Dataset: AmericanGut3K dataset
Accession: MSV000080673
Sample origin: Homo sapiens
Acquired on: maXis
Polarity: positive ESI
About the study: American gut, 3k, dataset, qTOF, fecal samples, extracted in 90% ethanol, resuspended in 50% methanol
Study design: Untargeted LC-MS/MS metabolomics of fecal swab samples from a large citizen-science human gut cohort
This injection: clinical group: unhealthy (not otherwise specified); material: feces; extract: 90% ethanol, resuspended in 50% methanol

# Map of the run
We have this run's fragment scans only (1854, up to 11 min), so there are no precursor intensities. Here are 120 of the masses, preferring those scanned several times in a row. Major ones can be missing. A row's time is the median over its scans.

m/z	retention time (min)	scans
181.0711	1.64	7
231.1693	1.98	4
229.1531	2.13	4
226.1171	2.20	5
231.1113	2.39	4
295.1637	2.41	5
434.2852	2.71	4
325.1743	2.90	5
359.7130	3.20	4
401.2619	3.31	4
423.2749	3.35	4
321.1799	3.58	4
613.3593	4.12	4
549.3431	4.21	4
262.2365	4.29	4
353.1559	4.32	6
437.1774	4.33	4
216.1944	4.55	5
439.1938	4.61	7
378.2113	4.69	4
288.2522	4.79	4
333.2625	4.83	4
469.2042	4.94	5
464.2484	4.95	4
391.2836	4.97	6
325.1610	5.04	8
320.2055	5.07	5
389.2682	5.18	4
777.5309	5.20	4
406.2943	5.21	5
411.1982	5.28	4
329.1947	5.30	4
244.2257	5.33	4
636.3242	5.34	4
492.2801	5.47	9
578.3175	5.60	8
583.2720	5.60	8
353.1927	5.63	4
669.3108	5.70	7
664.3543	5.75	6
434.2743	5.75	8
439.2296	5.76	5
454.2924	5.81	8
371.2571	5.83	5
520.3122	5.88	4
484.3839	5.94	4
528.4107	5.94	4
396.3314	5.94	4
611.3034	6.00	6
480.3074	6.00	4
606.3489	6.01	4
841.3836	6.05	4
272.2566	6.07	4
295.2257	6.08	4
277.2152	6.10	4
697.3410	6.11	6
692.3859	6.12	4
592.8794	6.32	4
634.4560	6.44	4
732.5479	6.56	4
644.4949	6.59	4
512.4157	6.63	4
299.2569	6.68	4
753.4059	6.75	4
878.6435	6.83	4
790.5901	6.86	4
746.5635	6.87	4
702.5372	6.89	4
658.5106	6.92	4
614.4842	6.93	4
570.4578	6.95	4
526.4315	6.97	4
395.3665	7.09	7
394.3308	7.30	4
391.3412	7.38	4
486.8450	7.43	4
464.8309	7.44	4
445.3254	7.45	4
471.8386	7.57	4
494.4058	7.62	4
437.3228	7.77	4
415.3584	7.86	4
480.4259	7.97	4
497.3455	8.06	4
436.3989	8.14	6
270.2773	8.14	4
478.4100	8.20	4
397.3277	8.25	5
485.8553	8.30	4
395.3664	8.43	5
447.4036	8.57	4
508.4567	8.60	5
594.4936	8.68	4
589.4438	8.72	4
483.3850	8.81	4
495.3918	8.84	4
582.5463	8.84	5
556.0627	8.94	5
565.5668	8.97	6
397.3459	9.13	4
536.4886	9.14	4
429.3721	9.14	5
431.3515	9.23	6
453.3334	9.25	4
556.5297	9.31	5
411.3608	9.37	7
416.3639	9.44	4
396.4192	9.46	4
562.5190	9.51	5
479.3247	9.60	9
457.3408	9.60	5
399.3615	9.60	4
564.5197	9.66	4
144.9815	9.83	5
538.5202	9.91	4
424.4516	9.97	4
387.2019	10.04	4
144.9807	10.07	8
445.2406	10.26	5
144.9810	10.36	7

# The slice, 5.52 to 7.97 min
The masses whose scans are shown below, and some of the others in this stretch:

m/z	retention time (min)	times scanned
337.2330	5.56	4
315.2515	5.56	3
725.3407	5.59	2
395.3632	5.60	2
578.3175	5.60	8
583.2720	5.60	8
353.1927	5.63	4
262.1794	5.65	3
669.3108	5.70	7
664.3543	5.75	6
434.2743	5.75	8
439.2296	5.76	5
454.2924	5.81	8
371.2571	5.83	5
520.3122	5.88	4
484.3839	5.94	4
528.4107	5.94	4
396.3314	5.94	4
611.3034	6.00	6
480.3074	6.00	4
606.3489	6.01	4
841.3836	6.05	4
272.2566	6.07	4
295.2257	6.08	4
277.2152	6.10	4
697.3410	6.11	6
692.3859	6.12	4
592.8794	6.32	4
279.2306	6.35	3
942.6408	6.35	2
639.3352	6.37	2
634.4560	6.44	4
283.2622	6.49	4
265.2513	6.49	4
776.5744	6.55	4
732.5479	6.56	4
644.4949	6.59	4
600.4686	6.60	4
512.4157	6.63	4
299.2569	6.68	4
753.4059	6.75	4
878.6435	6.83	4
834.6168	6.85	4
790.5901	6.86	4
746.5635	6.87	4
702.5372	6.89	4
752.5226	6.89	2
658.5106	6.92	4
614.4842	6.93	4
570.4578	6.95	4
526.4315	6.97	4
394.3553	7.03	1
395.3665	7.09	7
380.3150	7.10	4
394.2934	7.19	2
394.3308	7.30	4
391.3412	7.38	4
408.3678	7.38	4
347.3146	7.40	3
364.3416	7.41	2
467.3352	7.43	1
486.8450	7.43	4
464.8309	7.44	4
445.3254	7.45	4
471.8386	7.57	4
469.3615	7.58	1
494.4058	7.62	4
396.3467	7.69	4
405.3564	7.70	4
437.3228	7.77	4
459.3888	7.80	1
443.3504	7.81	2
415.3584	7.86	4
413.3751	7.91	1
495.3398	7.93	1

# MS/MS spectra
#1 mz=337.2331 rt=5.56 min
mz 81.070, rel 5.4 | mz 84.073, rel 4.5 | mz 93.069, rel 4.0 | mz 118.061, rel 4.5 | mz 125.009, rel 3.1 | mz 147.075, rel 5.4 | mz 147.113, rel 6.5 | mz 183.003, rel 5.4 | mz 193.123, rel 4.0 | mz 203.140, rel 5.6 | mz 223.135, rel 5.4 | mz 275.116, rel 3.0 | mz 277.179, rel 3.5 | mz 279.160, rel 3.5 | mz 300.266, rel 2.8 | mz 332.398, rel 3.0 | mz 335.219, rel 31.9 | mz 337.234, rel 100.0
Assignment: Best ion formula, uncertain: C18H34NaO4+.

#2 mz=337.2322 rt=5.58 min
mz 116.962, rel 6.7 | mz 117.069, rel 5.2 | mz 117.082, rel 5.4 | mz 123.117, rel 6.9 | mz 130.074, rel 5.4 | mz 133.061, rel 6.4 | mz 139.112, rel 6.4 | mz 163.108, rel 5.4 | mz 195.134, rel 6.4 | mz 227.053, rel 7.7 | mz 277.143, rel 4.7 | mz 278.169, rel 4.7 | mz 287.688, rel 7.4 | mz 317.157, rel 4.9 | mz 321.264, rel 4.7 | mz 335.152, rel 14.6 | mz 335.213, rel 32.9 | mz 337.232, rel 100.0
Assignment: Best ion formula, uncertain: C18H34NaO4+. A better scan would help confirm this.

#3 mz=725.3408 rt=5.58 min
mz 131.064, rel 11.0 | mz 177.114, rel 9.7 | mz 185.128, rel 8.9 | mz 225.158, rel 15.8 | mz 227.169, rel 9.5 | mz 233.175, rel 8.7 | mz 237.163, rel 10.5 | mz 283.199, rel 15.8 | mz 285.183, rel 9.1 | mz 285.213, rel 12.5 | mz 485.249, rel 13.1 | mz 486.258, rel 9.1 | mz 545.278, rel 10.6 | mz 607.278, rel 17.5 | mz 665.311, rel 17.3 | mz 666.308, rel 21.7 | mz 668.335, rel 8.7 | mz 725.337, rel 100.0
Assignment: Precursor loses C6H12O6 to 545.278.

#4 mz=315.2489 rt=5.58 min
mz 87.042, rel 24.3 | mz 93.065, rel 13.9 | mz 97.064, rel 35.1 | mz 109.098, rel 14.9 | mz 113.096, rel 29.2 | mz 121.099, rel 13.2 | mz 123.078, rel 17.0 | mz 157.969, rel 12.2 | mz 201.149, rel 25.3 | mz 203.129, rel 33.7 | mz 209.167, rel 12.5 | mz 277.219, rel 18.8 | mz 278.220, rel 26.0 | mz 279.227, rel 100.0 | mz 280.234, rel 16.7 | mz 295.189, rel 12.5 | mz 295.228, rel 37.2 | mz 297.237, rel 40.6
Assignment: The ion is C18H35O4+. A better scan would help confirm this.

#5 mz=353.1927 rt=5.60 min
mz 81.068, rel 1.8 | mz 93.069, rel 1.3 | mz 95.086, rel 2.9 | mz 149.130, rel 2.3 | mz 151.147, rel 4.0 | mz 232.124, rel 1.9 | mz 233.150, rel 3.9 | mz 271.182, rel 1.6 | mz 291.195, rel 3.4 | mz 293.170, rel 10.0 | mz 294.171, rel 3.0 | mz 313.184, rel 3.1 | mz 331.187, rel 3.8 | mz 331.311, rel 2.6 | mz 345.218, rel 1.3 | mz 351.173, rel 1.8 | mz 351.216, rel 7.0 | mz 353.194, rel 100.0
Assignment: Best ion formula, uncertain: C17H30NaO6+. A better scan would help confirm this.

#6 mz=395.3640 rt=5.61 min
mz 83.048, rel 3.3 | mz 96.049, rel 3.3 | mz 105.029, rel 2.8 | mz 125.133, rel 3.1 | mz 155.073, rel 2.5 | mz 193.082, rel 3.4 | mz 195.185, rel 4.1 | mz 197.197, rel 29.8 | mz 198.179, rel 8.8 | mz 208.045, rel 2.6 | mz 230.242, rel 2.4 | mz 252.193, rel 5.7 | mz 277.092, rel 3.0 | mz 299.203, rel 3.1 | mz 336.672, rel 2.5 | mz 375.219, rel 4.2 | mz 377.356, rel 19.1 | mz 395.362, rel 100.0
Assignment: Best ion formula, uncertain: C24H47N2O2+. A better scan would help confirm this.

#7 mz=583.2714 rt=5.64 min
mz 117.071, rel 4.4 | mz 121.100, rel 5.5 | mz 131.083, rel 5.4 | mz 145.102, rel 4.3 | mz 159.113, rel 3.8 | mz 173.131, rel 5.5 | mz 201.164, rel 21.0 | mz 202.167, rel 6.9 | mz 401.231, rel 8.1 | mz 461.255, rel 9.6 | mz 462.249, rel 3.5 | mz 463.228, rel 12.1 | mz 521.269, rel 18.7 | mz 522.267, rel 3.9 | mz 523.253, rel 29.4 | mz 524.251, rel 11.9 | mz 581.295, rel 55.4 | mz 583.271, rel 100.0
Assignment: Best ion formula, uncertain: C27H44NaO12+. A better scan would help confirm this.
Peaks:
- m/z 121.100 C9H13+
- m/z 173.131 C13H17+
- m/z 201.164 C15H21+
- m/z 401.231 C24H33O5+
- m/z 461.255 C19H41O12+
- m/z 521.269 C26H42NaO9+ loss of CH2O3
- m/z 523.253 C27H39O10+
- m/z 583.271 C27H44NaO12+ (precursor)

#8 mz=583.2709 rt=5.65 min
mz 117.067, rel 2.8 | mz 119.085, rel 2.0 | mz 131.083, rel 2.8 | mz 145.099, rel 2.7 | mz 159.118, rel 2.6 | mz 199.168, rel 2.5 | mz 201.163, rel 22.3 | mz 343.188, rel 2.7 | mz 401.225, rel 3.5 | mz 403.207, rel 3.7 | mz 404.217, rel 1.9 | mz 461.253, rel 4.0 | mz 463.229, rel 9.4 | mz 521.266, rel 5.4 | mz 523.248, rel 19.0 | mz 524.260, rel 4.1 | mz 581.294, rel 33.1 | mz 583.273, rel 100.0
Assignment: Best ion formula, uncertain: C27H44NaO12+. A better scan would help confirm this.
Peaks:
- m/z 119.085 C9H11+
- m/z 145.099 C11H13+
- m/z 199.168 C12H23O2+
- m/z 201.163 C15H21+
- m/z 343.188 C19H28NaO4+
- m/z 401.225 C22H34NaO5+
- m/z 403.207 C21H32NaO6+
- m/z 521.266 C26H42NaO9+ loss of CH2O3
- m/z 523.248 C25H40NaO10+ loss of C2H4O2
- m/z 524.260 C27H40O10+•
- m/z 583.273 C27H44NaO12+ (precursor)

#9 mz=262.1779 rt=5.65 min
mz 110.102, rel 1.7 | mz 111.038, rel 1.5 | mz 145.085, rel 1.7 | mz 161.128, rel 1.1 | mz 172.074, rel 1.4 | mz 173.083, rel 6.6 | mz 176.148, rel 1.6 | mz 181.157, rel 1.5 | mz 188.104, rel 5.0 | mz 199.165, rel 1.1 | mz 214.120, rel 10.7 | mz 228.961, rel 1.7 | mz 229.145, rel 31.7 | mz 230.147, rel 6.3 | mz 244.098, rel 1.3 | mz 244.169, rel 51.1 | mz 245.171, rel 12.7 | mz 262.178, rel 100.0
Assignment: Best ion formula, uncertain: C16H24NO2+. A better scan would help confirm this.
Peaks:
- m/z 173.083 C11H11NO+•
- m/z 214.120 C14H16NO+
- m/z 229.145 C15H19NO+•
- m/z 244.169 C16H22NO+ loss of H2O
- m/z 262.178 C16H24NO2+ (precursor)

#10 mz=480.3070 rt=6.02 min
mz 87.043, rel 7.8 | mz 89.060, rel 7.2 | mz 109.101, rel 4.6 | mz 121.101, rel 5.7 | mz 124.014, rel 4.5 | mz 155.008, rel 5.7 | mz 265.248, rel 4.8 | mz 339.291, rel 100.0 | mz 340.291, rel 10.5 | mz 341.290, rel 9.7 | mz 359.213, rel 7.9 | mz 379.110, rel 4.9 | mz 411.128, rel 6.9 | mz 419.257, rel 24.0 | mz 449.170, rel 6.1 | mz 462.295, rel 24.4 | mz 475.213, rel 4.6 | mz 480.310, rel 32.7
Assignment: The ion is C23H47NO7P+.

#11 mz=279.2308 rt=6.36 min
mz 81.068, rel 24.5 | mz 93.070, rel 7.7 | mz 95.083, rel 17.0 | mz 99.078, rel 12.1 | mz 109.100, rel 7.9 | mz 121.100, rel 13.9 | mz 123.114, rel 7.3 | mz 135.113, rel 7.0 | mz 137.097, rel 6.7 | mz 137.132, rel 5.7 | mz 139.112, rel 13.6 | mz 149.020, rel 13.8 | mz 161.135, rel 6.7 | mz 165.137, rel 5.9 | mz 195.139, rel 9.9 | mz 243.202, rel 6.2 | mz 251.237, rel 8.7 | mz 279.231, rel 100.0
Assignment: The ion is C18H31O2+. A better scan would help confirm this.

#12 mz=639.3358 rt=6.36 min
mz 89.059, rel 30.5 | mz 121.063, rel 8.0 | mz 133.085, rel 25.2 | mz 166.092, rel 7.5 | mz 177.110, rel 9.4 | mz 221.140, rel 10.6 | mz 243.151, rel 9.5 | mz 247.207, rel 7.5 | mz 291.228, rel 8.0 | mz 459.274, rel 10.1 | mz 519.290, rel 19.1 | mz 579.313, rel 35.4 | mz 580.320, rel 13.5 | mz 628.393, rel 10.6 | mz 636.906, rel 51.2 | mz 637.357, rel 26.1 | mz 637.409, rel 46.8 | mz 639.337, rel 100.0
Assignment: Precursor loses C2H4O2 to 579.313, C6H12O6 to 459.274. By mass alone: 89.059 C4H9O2+.

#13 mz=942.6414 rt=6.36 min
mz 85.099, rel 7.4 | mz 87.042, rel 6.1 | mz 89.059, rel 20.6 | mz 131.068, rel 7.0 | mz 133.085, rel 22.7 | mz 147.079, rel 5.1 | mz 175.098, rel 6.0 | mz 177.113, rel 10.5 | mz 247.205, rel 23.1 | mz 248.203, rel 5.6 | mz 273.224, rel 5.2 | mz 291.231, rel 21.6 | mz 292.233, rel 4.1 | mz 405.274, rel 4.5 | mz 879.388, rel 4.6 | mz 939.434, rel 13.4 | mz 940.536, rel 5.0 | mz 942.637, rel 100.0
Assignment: By mass alone: 89.059 C4H9O2+, 87.042 C4H7O2+, 85.099 C6H13+.

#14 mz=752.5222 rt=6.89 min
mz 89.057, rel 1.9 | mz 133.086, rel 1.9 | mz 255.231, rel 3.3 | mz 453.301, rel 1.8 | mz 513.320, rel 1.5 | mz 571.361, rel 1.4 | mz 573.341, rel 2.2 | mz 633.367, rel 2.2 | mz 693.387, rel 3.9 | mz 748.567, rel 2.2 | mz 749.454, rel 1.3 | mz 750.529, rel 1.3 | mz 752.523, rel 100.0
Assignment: Best ion formula, uncertain: C42H75NO8P+. A better scan would help confirm this.

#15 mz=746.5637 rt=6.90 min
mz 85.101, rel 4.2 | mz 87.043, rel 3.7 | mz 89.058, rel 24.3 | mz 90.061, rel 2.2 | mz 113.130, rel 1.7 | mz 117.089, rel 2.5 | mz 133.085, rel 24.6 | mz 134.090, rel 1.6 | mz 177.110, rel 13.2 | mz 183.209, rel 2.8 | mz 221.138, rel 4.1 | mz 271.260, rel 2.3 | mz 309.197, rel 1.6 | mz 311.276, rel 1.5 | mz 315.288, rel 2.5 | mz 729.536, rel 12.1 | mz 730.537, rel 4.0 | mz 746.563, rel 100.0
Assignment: Likely formula C37H76O13 ([M+NH4]+, ion C37H80NO13+). Class: Organooxygen compounds. A better scan would help confirm this.
Peaks:
- m/z 85.101 C6H13+
- m/z 87.043 C4H7O2+
- m/z 89.058 C4H9O2+
- m/z 117.089 C6H13O2+
- m/z 133.085 C6H13O3+
- m/z 177.110 C8H17O4+
- m/z 183.209 C13H27+
- m/z 221.138 C13H19NO2+•
- m/z 271.260 C17H35O2+
- m/z 315.288 C19H39O3+
- m/z 729.536 C37H77O13+ loss of NH3
- m/z 746.563 C37H80NO13+ (precursor)
Chance of each structure for C37H76O13 [M+NH4]+:
- 27% CCCCCCCCCCCCCOCCOCCOCCOCCOCCOCCOCCOCCOCCOCCOCCOCCO
- 5% CC(C)CCCCCCCCCCOCCOCCOCCOCCOCCOCCOCCOCCOCCOCCOCCOCCO
- 68% none of these

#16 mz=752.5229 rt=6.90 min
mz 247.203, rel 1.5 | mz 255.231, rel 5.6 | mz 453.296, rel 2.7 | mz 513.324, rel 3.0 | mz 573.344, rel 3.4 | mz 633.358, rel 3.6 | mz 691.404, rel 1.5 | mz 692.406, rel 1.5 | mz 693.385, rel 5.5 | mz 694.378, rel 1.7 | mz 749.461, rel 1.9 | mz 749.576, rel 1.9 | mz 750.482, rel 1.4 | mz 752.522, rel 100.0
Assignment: Best ion formula, uncertain: C42H75NO8P+. A better scan would help confirm this.

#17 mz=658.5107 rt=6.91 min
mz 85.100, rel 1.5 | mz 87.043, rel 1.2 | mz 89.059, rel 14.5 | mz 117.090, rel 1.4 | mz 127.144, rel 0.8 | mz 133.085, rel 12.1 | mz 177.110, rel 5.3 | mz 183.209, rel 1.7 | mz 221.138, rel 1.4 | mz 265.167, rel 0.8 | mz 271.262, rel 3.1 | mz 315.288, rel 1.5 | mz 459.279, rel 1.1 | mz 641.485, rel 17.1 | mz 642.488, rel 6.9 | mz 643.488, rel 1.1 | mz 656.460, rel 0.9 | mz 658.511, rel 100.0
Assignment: Precursor loses NH3 to 641.485. By mass alone: 89.059 C4H9O2+, 87.043 C4H7O2+, 85.100 C6H13+.

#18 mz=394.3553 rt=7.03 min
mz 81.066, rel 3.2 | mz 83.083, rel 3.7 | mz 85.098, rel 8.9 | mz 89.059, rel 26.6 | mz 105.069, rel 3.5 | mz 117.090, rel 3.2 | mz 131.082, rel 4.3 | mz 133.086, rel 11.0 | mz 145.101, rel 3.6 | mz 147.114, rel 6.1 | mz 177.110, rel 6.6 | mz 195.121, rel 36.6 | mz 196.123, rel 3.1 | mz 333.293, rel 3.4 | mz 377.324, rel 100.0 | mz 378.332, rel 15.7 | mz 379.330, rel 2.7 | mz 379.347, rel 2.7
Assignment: By mass alone: 133.086 C6H13O3+, 89.059 C4H9O2+.

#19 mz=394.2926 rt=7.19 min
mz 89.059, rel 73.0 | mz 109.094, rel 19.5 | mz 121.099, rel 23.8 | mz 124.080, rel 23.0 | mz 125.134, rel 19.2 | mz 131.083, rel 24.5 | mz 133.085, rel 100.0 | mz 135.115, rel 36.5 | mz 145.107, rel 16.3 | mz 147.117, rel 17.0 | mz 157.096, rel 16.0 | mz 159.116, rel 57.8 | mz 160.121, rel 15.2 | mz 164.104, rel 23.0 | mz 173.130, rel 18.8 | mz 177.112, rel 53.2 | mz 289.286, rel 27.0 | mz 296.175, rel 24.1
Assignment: Best ion formula, uncertain: C23H40NO4+.

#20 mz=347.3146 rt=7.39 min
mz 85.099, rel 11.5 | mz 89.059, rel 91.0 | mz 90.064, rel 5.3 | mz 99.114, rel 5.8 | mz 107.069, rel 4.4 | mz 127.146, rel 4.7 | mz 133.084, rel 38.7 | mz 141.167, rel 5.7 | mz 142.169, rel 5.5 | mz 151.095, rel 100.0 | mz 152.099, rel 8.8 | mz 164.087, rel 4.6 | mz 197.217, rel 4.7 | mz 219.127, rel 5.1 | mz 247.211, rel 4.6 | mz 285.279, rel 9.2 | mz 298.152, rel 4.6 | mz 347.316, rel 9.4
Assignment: [M+H]+ of C20H42O4; probably 2-[2-(2-tetradecoxyethoxy)ethoxy]ethanol, CCCCCCCCCCCCCCOCCOCCOCCO or a near isomer. Class: Organooxygen compounds.
Peaks:
- m/z 107.069 C4H11O3+
- m/z 127.146 C9H19+
- m/z 151.095 C6H15O4+
- m/z 285.279 C18H37O2+ loss of C2H6O2
- m/z 347.316 C20H43O4+ (precursor)

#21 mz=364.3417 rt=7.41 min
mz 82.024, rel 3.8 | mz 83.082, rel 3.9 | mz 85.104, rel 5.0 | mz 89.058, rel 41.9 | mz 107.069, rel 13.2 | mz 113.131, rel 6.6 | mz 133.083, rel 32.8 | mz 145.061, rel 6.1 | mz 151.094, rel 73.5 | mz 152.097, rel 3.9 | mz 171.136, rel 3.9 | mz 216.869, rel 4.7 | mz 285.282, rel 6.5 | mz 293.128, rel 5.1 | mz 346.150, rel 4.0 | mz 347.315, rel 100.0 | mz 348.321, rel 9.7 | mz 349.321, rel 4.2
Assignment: Elutes with scan 20, and together they fit one molecule, C20H42O4, as [M+H]+ there and [M+NH4]+ here. From this scan alone: Precursor loses NH3 to 347.315. By mass alone: 113.131 C8H17+, 107.069 C4H11O3+, 89.058 C4H9O2+.

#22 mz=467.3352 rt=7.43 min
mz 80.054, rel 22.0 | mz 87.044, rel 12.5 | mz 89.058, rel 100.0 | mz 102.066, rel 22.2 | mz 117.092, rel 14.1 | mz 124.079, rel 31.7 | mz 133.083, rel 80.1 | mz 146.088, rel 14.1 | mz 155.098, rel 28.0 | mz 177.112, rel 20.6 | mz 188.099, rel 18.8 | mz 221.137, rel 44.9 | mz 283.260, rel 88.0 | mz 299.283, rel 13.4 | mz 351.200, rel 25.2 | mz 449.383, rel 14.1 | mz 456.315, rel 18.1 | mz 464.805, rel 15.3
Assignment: Best ion formula, uncertain: C27H47O6+. A better scan would help confirm this.

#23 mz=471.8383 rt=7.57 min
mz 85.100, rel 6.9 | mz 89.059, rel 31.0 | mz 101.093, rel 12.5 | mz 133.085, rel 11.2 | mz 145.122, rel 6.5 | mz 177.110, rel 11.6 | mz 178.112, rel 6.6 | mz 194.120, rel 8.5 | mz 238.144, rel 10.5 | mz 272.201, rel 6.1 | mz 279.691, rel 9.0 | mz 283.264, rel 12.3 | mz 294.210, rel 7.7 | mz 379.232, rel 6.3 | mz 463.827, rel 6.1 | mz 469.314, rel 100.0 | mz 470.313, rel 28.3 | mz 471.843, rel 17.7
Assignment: By mass alone: 145.122 C8H17O2+, 89.059 C4H9O2+, 85.100 C6H13+.

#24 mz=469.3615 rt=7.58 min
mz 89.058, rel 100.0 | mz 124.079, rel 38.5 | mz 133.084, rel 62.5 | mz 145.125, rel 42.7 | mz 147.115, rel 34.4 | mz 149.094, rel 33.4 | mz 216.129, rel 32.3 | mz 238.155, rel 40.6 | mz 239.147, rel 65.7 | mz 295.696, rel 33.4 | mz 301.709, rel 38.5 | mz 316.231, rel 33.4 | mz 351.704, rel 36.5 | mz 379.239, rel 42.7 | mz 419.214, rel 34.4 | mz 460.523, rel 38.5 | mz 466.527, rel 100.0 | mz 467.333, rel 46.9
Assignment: By mass alone: 147.115 C11H15+.

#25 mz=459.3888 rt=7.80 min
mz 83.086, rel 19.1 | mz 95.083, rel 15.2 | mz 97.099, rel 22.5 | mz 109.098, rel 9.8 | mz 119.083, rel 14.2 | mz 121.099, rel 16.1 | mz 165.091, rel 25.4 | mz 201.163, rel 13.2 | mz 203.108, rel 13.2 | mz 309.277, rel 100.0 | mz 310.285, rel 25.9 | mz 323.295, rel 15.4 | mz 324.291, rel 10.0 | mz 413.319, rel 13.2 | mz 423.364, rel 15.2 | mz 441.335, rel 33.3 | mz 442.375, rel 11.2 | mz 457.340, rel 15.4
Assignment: By mass alone: 165.091 C10H13O2+.

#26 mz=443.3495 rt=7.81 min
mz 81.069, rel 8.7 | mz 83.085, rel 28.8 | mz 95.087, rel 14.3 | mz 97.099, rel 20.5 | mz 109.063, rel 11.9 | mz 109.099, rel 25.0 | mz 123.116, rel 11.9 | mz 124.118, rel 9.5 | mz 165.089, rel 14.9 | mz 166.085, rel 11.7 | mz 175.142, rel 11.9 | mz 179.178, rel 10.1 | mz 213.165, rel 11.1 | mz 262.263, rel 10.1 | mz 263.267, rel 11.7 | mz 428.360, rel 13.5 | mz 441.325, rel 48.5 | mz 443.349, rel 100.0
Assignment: Best ion formula, uncertain: C29H47O3+.

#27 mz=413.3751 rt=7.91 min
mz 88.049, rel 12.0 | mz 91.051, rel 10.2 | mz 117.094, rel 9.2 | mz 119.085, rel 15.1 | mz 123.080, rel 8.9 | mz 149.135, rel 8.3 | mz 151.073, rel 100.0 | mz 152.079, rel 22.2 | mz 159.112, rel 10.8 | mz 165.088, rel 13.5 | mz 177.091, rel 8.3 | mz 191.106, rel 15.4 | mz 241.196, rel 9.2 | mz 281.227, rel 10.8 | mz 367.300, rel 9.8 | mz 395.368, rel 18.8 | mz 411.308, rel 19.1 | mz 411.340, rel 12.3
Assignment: Best ion formula, uncertain: C29H49O+. Much of the strong signal is not assigned to this ion.

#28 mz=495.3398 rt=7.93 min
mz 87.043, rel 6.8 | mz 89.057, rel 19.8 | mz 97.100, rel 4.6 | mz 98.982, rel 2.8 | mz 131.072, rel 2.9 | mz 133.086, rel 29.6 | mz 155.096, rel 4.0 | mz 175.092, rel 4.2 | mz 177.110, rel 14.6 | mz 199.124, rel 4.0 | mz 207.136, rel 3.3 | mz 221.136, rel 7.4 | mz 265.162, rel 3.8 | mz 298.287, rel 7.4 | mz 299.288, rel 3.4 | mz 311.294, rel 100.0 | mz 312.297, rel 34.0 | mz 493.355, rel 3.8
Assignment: Best ion formula, uncertain: C30H48NaO4+. A better scan would help confirm this.
Peaks:
- m/z 87.043 C4H7O2+
- m/z 97.100 C7H13+
- m/z 311.294 C20H39O2+
Chance of each structure for C30H48O4 [M+Na]+:
- 7% Corosolic acid, CC1CCC2(C(=O)O)CCC3(C)C(=CCC4C5(C)CC(O)C(O)C(C)(C)C5CCC43C)C2C1C
- 3% Maslinic acid, CC1(C)CCC2(C(=O)O)CCC3(C)C(=CCC4C5(C)CC(O)C(O)C(C)(C)C5CCC43C)C2C1
- 90% none of these

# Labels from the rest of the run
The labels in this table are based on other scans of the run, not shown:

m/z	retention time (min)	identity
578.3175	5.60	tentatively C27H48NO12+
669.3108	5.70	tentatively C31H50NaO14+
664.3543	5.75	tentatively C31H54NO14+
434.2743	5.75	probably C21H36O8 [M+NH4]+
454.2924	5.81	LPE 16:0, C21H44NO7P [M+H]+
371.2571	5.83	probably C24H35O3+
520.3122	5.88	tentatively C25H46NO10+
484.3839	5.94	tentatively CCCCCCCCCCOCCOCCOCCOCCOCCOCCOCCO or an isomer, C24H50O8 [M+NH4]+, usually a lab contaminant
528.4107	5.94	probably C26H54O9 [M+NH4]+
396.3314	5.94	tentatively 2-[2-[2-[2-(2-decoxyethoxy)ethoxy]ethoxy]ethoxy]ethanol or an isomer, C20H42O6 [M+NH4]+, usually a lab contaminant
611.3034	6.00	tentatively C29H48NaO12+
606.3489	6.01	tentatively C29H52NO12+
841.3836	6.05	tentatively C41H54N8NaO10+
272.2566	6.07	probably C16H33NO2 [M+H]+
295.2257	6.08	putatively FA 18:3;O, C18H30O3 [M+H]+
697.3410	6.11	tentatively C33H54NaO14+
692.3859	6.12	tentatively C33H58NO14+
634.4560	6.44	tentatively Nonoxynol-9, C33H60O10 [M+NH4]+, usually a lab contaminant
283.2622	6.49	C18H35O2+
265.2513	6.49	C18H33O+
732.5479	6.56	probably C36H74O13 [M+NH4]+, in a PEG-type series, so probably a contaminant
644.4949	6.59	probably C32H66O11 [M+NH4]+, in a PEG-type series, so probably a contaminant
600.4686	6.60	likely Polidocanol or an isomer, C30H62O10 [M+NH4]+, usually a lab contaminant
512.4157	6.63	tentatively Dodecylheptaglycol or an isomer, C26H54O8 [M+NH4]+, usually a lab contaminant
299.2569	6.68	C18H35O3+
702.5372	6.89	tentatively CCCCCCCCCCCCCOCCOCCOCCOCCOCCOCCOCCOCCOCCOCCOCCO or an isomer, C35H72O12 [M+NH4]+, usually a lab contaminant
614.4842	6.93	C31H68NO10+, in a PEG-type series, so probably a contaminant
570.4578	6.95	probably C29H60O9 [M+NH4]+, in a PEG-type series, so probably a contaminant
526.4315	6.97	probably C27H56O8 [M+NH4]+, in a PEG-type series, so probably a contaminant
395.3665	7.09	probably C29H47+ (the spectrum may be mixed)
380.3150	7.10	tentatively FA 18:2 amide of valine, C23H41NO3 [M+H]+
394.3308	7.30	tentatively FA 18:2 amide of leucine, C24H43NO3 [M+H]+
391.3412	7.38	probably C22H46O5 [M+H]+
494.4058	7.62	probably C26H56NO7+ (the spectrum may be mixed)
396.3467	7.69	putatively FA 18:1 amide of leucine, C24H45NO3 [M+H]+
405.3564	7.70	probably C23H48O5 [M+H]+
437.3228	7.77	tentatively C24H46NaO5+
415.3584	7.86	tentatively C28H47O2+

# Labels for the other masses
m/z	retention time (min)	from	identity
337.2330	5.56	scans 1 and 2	tentatively C18H34NaO4+
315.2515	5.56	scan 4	probably C18H35O4+
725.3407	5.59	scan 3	unassigned
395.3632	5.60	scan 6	tentatively C24H47N2O2+
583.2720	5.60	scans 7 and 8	tentatively C27H44NaO12+
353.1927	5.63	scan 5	tentatively C17H30NaO6+
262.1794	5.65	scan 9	tentatively C16H24NO2+
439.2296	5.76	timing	probably [M+Na]+ of the molecule that gives 434.2743 (C21H36O8)
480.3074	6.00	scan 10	probably C23H47NO7P+
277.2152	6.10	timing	probably [M+H-H2O]+ of the molecule that gives 295.2257 (putatively FA 18:3;O)
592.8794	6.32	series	probably an ethoxylated polymer, one of a series 44.026 Da apart in neutral mass
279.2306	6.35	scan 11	probably C18H31O2+
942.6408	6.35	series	probably an ethoxylated polymer, one of a series 44.026 Da apart in neutral mass
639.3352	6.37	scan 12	unassigned
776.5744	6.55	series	probably an ethoxylated polymer, one of a series 44.026 Da apart in neutral mass
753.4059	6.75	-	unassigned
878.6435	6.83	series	probably an ethoxylated polymer, one of a series 44.026 Da apart in neutral mass
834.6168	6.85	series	probably an ethoxylated polymer, one of a series 44.026 Da apart in neutral mass
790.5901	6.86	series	probably an ethoxylated polymer, one of a series 44.026 Da apart in neutral mass
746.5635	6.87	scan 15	probably C37H76O13 [M+NH4]+, in a PEG-type series, so probably a contaminant
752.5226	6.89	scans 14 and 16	tentatively C42H75NO8P+
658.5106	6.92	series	probably an ethoxylated polymer, one of a series 44.026 Da apart in neutral mass
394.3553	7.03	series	probably an ethoxylated polymer, one of a series 44.026 Da apart in neutral mass
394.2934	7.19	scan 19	tentatively C23H40NO4+
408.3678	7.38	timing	probably [M+NH4]+ of the molecule that gives 391.3412 (C22H46O5)
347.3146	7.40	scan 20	likely 2-[2-(2-tetradecoxyethoxy)ethoxy]ethanol or an isomer, C20H42O4 [M+H]+, usually a lab contaminant
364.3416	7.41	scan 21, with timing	probably [M+NH4]+ of the molecule that gives 347.3146 (likely 2-[2-(2-tetradecoxyethoxy)ethoxy]ethanol or an isomer), usually a lab contaminant
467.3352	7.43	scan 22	tentatively C27H47O6+
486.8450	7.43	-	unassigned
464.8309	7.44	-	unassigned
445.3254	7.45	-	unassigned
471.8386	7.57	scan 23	unassigned
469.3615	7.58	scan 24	unassigned
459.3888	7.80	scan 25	unassigned
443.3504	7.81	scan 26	tentatively C29H47O3+
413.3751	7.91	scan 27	tentatively C29H49O+ (the spectrum may be mixed)
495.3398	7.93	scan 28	tentatively C30H48NaO4+

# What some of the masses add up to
- At 5.75 min, 2 masses probably come from one molecule, C21H36O8: 434.2743 [M+NH4]+ and 439.2296 [M+Na]+.
- At 6.08 min, 2 masses probably come from one molecule, putatively FA 18:3;O (C18H30O3): 295.2257 [M+H]+ and 277.2152 [M+H-H2O]+.
- At 7.38 min, 2 masses probably come from one molecule, C22H46O5: 391.3412 [M+H]+ and 408.3678 [M+NH4]+.
- At 7.40 min, 2 masses probably come from one molecule, likely 2-[2-(2-tetradecoxyethoxy)ethoxy]ethanol or an isomer (C20H42O4), usually a lab contaminant: 347.3146 [M+H]+ and 364.3416 [M+NH4]+.